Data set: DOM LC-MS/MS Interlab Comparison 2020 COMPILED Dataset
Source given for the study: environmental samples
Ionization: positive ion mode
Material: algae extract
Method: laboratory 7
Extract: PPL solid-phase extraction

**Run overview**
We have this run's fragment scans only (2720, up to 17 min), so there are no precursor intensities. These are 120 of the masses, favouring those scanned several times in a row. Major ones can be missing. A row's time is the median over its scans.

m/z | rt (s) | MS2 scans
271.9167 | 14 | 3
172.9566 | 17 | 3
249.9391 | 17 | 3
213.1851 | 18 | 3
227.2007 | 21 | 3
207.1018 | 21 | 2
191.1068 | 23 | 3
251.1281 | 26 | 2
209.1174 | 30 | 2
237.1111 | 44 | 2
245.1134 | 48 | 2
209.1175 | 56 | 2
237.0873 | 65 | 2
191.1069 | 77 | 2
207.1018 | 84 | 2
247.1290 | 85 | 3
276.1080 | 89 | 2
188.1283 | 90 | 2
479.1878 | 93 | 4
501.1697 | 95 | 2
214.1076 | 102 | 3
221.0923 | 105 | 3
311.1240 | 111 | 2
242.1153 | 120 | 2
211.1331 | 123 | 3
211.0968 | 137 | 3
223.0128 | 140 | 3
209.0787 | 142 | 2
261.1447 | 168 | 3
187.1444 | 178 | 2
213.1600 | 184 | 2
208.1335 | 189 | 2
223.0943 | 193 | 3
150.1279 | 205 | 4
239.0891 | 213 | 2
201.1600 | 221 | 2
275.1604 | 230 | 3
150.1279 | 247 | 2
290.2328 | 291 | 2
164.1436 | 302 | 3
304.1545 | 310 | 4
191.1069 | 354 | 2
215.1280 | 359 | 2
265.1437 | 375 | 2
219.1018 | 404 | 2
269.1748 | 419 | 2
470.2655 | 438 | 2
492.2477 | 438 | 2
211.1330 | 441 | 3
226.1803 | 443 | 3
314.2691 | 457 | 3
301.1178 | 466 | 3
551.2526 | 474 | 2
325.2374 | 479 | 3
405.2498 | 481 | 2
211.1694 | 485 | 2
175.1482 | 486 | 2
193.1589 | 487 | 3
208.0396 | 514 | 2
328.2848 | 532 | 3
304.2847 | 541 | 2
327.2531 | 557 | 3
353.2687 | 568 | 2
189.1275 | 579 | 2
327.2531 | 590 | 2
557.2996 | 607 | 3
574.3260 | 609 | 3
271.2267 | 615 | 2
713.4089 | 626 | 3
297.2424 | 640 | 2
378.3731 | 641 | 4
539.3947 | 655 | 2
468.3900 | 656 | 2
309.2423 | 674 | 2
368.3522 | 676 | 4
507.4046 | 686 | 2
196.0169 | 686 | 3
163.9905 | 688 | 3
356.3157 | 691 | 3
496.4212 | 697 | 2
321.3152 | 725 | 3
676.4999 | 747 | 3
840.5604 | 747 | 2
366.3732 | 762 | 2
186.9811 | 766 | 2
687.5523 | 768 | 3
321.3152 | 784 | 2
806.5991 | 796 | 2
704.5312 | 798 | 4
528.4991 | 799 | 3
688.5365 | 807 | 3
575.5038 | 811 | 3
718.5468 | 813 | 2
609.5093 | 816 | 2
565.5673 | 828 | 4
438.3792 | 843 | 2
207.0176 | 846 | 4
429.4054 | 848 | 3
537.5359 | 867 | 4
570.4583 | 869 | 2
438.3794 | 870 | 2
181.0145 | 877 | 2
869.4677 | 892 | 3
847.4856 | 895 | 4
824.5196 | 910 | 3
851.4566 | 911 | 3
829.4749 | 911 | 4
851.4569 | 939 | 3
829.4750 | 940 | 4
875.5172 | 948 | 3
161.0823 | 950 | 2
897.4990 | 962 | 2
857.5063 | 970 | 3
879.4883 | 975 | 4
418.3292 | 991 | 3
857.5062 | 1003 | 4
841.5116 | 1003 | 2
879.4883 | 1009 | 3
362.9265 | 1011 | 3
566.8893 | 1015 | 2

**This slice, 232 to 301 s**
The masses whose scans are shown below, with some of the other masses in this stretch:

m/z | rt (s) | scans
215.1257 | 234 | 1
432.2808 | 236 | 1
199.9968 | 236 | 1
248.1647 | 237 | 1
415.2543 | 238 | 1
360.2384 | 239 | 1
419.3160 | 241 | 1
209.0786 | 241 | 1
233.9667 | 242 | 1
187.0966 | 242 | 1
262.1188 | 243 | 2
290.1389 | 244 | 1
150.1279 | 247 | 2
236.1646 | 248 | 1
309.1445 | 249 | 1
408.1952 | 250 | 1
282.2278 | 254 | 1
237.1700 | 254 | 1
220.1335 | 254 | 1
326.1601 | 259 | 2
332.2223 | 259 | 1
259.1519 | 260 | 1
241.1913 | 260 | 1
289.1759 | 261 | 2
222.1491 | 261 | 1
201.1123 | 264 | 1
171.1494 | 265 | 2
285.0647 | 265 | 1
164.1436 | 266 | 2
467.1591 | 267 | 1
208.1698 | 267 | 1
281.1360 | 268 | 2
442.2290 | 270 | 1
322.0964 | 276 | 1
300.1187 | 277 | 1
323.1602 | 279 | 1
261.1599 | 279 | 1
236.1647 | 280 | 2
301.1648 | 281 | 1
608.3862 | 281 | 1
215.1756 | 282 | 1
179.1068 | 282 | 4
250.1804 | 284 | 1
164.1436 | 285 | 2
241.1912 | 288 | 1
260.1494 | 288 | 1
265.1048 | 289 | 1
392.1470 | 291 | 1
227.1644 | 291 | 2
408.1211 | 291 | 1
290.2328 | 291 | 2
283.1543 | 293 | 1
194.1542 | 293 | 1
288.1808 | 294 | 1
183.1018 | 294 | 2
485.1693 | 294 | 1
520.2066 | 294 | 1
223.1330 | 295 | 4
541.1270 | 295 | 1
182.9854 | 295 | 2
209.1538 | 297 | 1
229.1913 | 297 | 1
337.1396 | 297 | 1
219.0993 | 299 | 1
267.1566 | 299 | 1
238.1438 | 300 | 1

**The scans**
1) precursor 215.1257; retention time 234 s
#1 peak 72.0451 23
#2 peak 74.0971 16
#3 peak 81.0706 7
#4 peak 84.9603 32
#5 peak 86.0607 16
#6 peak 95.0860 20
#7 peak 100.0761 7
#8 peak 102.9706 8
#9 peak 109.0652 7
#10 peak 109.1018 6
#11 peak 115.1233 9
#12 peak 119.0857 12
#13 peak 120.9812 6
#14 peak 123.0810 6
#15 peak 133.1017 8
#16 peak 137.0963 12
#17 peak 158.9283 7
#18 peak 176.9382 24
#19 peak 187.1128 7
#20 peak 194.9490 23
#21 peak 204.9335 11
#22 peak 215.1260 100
Best ion formula, uncertain: C9H20NaO4+. This ion alone may not settle the call.

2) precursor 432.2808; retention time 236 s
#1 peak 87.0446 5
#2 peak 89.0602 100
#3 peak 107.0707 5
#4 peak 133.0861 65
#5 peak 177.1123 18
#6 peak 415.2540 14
Likely Nonaethylene glycol, OCCOCCOCCOCCOCCOCCOCCOCCOCCO (C18H38O10, [M+NH4]+). Likely class: Organooxygen compounds.
Ranked candidates for C18H38O10 [M+NH4]+:
  Nonaethylene glycol, OCCOCCOCCOCCOCCOCCOCCOCCOCCO 0.88
  none of these 0.12

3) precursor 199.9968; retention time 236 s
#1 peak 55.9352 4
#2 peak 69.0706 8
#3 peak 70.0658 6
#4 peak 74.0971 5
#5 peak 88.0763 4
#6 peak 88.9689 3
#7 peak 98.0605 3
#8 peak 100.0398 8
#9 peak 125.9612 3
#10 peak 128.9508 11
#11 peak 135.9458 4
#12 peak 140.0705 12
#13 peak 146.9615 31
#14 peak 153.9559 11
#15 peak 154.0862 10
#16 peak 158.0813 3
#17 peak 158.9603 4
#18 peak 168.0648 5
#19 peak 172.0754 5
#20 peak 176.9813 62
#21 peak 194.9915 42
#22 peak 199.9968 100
Reads as iron adduct ion (FeC2H9N4O2Na+).

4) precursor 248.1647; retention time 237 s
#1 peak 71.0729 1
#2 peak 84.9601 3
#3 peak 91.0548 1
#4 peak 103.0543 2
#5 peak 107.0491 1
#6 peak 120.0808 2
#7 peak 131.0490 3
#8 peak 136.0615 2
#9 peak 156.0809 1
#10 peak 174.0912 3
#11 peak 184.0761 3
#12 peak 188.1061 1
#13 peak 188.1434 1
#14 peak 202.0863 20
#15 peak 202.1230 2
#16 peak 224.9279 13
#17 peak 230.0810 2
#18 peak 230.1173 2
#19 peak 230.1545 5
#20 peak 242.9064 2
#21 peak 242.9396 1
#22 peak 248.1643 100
Losses from the precursor: H2O to 230.1545. Best ion formula, uncertain: C15H22NO2+.

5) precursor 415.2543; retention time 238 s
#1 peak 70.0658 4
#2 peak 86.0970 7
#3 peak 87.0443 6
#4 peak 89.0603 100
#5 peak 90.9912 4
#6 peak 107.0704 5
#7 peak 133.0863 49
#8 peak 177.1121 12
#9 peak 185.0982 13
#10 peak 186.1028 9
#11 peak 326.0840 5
Appears at about the same time as scan 2, and together they fit one molecule, C18H38O10, as [M+NH4]+ there and [M+H]+ here. C18H38O10, seen as [M+H]+; assigned to Nonaethylene glycol, OCCOCCOCCOCCOCCOCCOCCOCCOCCO. Likely class: Organooxygen compounds.
Ranked candidates for C18H38O10 [M+H]+:
  Nonaethylene glycol, OCCOCCOCCOCCOCCOCCOCCOCCOCCO 0.90
  none of these 0.10

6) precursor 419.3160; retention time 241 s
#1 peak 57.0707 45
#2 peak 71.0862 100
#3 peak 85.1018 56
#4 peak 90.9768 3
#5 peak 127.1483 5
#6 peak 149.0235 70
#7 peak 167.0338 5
C26H43O4+; most likely C26H42O4 as [M+H]+. No structure assigned. Likely class: Benzene and substituted derivatives.

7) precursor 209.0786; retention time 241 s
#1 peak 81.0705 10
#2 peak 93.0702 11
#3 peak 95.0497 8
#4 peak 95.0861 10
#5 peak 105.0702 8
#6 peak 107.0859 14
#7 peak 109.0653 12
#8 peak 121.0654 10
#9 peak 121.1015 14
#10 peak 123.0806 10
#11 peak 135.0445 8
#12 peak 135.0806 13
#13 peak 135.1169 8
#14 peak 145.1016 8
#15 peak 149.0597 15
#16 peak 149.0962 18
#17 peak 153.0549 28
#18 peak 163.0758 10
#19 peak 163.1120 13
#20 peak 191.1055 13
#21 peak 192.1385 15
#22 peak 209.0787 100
C9H14NaO4+; most likely C9H14O4 as [M+Na]+. No structure assigned. This ion alone may not settle the call.

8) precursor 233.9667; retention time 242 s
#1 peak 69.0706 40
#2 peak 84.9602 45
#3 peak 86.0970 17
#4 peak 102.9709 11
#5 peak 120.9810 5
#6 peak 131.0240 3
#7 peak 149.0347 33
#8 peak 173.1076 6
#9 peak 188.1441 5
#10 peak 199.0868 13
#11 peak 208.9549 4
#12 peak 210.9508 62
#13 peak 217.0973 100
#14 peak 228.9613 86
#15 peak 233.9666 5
Likely inorganic or metal-containing ion. This scan alone may not settle the call.

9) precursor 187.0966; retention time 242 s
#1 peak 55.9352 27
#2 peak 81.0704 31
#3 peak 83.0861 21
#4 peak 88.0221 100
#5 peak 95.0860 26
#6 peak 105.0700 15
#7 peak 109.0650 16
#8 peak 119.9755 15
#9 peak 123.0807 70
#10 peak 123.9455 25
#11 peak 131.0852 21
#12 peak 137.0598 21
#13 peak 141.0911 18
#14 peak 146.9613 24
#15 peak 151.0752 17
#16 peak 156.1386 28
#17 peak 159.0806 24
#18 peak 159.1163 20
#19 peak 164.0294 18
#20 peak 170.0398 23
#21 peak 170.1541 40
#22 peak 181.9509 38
Elutes with scan 7, and the two masses fit one molecule, C9H14O4, as [M+Na]+ there and [M+H]+ here. That would make the ion C9H15O4+.

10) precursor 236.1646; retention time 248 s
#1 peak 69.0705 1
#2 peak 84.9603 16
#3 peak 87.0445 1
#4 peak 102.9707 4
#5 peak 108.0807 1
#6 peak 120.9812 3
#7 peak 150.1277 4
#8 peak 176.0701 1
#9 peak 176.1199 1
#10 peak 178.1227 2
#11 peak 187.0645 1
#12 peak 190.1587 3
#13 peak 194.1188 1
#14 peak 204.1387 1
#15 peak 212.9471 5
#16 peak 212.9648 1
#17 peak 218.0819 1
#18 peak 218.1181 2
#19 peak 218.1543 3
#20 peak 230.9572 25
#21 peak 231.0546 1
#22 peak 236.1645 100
Losses from the precursor: H2O to 218.1543, CH2O2 to 190.1587. Best ion formula, uncertain: C14H22NO2+. This scan alone may not settle the call.

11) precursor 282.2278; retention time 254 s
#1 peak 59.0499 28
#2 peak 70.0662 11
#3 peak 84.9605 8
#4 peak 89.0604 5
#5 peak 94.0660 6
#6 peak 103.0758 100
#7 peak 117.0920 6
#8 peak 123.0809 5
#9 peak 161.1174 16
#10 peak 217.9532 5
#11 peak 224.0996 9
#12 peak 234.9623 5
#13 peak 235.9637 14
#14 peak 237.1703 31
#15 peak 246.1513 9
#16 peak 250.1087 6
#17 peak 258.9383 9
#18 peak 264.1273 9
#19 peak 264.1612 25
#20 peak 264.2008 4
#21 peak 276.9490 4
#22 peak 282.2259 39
Losses from the precursor: C2H7N to 237.1703. No confident formula. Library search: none.

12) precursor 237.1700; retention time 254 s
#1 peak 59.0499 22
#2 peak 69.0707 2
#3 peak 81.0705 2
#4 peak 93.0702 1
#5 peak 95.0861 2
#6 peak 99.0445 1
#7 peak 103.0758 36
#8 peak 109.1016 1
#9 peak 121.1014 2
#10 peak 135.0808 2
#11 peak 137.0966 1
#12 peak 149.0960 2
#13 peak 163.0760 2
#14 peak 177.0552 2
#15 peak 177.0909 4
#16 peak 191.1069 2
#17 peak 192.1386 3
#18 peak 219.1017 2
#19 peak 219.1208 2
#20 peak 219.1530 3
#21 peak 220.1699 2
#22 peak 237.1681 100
Small ions: 103.0758 C5H11O2+. No confident formula. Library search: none.

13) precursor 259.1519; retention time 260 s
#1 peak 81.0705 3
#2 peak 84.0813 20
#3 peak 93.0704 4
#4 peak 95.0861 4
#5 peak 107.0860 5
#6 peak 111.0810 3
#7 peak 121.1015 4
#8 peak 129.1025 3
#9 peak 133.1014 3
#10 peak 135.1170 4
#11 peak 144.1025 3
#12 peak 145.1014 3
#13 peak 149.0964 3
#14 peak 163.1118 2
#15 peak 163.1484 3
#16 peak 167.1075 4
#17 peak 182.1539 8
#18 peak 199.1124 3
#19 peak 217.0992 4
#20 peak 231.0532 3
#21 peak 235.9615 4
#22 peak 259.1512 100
Small ions: 121.1015 C9H13+, 107.0860 C8H11+, 95.0861 C7H11+, 93.0704 C7H9+, 84.0813 C5H10N+. No confident formula. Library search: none.

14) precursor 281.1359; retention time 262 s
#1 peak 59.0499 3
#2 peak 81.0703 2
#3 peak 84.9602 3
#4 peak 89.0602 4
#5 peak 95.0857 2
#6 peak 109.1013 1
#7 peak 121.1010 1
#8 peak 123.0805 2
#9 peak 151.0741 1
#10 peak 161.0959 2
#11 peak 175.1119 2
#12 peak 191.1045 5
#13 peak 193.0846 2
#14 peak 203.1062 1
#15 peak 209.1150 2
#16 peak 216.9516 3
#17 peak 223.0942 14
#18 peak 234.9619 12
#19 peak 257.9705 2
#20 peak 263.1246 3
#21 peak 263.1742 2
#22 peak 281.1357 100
C13H22NaO5+; most likely C13H22O5 as [M+Na]+. No structure assigned. This ion alone may not settle the call.

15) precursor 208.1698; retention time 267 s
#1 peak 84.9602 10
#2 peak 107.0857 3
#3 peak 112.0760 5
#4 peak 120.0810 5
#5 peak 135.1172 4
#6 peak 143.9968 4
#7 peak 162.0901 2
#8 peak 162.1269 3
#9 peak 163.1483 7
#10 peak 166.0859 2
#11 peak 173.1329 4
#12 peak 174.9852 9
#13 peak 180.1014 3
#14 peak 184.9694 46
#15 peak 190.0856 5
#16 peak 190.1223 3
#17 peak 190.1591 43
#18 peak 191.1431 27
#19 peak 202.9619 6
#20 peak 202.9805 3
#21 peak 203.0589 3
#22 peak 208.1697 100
Losses from the precursor: NH3 to 191.1431, H2O to 190.1591, CH3NO to 163.1483. Best ion formula, uncertain: C13H22NO+.

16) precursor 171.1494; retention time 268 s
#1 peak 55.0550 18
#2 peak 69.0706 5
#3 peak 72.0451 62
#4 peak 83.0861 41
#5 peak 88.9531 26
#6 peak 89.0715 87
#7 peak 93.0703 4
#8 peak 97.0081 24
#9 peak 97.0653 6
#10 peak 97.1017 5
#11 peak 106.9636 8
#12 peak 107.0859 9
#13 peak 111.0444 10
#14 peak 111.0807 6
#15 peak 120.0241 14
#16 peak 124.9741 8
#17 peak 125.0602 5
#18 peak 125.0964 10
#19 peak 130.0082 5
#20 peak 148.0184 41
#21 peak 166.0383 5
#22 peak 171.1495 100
C9H19N2O+; most likely C9H18N2O as [M+H]+. No structure assigned.
Ranked candidates for C9H18N2O [M+H]+:
  3-Cyclohexyl-1,1-dimethylurea, CN(C)C(=O)NC1CCCCC1 0.34
  none of these 0.66

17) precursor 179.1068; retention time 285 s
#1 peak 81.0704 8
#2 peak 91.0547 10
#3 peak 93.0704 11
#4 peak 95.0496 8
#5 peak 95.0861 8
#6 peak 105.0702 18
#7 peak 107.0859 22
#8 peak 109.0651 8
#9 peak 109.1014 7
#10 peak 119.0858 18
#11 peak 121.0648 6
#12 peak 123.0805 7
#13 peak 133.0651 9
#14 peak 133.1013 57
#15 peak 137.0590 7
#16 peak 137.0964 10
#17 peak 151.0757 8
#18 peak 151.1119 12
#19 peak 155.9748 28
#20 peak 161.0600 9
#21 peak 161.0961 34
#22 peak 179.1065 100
Losses from the precursor: H2O to 161.0961, CO to 151.1119, CH2O2 to 133.1013, C2H4O2 to 119.0858. C11H15O2+; most likely C11H14O2 as [M+H]+. No structure assigned.
Ranked candidates:
  Loliolide, CC1(C)CC(O)CC2(C)OC(=O)C=C12 as [M+H-H2O]+ 0.19
  4a,7-dimethyl-6,8a-dihydro-5H-chromen-2-one, CC1=CC2OC(=O)C=CC2(C)CC1 as [M+H]+ 0.04
  none of these 0.77

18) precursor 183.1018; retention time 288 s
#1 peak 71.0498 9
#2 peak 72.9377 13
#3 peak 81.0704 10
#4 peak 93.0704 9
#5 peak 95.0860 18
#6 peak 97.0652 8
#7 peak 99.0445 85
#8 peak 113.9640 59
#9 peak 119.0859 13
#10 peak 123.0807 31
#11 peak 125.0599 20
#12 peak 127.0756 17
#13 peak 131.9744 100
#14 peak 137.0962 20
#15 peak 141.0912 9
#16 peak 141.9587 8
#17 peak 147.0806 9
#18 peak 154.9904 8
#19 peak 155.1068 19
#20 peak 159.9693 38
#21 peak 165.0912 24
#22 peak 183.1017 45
Losses from the precursor: H2O to 165.0912, CO to 155.1068, CH2O2 to 137.0962, C2H4O2 to 123.0807. Best ion formula, uncertain: C10H15O3+.

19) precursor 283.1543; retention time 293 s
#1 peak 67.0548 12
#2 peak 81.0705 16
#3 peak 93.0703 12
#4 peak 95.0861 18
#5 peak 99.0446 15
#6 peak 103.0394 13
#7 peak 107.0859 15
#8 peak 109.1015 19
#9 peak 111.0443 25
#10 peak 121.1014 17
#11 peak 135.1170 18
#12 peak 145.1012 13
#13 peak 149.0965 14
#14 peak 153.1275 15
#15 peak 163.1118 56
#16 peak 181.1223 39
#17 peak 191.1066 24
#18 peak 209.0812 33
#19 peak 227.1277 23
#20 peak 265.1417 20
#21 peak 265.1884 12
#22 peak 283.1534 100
Losses from the precursor: C6H10O5 to 121.1014. C15H23O5+; most likely C15H22O5 as [M+H]+. No structure assigned. This scan alone may not settle the call.

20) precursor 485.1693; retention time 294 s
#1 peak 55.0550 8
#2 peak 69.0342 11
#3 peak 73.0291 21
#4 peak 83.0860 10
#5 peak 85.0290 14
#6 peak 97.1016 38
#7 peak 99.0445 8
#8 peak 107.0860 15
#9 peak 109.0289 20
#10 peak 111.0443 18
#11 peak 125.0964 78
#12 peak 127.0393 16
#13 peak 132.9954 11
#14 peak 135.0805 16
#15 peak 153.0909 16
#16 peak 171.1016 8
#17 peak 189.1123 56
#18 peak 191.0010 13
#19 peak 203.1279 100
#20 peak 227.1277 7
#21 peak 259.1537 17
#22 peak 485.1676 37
Small ions: 125.0964 C8H13O+, 111.0443 C6H7O2+, 109.0289 C6H5O2+, 97.1016 C7H13+, 73.0291 C3H5O2+. No confident formula. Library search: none.

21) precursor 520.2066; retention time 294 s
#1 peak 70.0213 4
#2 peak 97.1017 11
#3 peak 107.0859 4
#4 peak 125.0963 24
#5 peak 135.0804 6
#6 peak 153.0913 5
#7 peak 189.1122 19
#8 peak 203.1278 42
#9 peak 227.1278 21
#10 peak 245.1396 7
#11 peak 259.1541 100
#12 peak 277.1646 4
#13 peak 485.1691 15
C19H38NO13S+; most likely C19H34O13S as [M+NH4]+. No structure assigned. Likely class: Glycerolipids.
Ranked candidates for C19H34O13S [M+NH4]+:
  COC(=O)CCCCCCCC(=O)OCC(O)COC1OC(CS(=O)(=O)O)C(O)C(O)C1O (in silico) 0.15
  COC(=O)CCCCCCCC(=O)OCC(CO)OC1OC(CS(=O)(=O)O)C(O)C(O)C1O (in silico) 0.03
  none of these 0.82

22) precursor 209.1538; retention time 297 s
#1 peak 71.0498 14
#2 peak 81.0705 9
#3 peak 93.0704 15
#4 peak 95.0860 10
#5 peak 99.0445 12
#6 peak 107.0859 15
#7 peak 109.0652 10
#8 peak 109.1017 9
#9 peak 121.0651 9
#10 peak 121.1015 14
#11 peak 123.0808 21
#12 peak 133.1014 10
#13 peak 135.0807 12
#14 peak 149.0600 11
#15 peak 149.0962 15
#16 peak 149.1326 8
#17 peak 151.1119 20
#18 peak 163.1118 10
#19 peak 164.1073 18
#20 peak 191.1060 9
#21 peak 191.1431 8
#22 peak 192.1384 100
Losses from the precursor: C2H6O to 163.1118. C13H21O2+; most likely C13H20O2 as [M+H]+. No structure assigned.

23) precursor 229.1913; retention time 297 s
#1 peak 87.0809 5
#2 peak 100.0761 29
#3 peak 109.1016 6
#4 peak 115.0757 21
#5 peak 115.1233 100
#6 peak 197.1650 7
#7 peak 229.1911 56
C12H25N2O2+; most likely C12H24N2O2 as [M+H]+. No structure assigned.

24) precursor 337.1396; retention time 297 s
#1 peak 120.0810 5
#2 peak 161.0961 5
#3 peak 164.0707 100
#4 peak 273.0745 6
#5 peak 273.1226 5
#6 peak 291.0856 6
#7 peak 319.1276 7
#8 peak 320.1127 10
Best ion formula, uncertain: C16H21N2O6+.

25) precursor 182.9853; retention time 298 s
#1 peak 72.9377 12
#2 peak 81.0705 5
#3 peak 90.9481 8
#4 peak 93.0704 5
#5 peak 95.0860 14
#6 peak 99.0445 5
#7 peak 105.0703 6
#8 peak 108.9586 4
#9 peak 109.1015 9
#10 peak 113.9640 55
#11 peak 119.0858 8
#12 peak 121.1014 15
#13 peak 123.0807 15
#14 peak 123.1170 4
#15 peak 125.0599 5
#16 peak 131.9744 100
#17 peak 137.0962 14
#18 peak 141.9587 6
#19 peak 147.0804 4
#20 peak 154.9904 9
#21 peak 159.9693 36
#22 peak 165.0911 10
Reads as iron adduct ion (FeC5H7N2O2+). This scan alone may not settle the call.

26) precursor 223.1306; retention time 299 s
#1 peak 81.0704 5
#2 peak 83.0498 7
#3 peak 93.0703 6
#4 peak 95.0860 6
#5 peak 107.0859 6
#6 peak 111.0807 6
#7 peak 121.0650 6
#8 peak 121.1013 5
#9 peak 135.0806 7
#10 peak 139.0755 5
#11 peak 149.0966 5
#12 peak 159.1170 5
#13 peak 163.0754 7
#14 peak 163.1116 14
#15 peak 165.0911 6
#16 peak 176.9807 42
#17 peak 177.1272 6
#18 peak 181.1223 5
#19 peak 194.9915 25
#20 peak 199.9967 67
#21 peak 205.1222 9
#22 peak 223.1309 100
Small ions: 149.0966 C10H13O+, 111.0807 C7H11O+, 95.0860 C7H11+, 83.0498 C5H7O+, 81.0704 C6H9+. No confident formula. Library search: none.

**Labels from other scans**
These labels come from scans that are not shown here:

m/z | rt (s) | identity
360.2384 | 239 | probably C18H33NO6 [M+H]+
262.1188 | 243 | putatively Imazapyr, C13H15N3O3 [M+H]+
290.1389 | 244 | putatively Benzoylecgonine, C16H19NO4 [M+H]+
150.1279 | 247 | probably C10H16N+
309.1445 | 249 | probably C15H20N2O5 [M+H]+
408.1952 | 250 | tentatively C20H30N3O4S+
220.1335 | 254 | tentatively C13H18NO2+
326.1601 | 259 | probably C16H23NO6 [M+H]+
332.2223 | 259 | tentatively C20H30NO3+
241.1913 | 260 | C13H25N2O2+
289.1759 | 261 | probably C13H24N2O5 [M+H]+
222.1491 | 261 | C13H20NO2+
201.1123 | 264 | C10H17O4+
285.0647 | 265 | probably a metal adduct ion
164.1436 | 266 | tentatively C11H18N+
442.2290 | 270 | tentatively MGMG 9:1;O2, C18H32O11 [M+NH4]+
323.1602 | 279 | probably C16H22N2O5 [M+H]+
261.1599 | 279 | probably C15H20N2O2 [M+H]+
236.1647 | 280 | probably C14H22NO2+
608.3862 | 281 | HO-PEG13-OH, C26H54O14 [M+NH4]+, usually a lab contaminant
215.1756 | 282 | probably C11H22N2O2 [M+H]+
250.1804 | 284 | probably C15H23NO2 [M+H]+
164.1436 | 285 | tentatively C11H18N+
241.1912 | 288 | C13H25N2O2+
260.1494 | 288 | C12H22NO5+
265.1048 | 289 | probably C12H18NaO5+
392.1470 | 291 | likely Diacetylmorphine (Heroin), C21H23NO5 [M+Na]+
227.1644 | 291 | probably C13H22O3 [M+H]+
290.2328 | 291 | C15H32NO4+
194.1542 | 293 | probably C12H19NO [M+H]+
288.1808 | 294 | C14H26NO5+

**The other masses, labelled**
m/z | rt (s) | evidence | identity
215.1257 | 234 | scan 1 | tentatively C9H20NaO4+
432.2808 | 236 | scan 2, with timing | probably [M+NH4]+ of the molecule that gives 415.2543 (Nonaethylene glycol), usually a lab contaminant
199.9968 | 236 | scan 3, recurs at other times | probably an iron adduct ion (perhaps background, or a peak's tail)
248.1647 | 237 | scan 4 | tentatively C15H22NO2+
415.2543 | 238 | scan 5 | Nonaethylene glycol, C18H38O10 [M+H]+, usually a lab contaminant
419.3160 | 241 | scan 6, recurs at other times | probably C26H42O4 [M+H]+ (perhaps background, or a peak's tail)
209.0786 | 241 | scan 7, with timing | probably [M+Na]+ of the molecule that gives 187.0966 (C9H14O4)
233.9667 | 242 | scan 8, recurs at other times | probably an inorganic or metal-containing ion (perhaps background, or a peak's tail)
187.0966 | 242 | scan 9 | probably C9H14O4 [M+H]+
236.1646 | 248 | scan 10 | tentatively C14H22NO2+
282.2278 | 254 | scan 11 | unlabelled
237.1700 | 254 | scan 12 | unlabelled
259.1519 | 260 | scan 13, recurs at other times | unlabelled (perhaps background, or a peak's tail)
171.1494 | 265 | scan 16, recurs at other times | probably C9H18N2O [M+H]+ (perhaps background, or a peak's tail)
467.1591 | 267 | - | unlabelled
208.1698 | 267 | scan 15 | tentatively C13H22NO+
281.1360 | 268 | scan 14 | probably C13H22O5 [M+Na]+
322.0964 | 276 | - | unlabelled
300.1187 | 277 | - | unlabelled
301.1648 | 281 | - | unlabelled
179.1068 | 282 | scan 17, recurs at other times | probably C11H14O2 [M+H]+ (perhaps background, or a peak's tail)
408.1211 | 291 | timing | probably [M+K]+ of the molecule that gives 392.1470 (likely Diacetylmorphine (Heroin))
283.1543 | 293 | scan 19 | probably C15H22O5 [M+H]+
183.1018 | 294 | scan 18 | tentatively C10H15O3+
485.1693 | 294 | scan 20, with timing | probably [M+H-H2O]+ of the molecule that gives 520.2066 (C19H34O13S)
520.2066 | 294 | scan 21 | probably C19H34O13S [M+NH4]+
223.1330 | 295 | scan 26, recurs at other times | unlabelled (perhaps background, or a peak's tail)
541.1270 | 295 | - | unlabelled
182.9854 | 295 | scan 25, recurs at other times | probably an iron adduct ion (perhaps background, or a peak's tail)
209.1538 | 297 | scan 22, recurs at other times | probably C13H20O2 [M+H]+ (perhaps background, or a peak's tail)
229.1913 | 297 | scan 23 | probably C12H24N2O2 [M+H]+
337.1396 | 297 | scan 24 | tentatively C16H21N2O6+
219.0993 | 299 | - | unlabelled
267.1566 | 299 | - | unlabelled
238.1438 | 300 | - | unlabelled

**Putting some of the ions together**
- At 238 s, 2 masses probably come from one molecule, Nonaethylene glycol (C18H38O10), usually a lab contaminant: 415.2543 [M+H]+ and 432.2808 [M+NH4]+.
- At 242 s, 2 masses probably come from one molecule, C9H14O4: 187.0966 [M+H]+ and 209.0786 [M+Na]+.
- At 291 s, 2 masses probably come from one molecule, likely Diacetylmorphine (Heroin) (C21H23NO5): 392.1470 [M+Na]+ and 408.1211 [M+K]+.
- At 294 s, 2 masses probably come from one molecule, C19H34O13S: 520.2066 [M+NH4]+ and 485.1693 [M+H-H2O]+.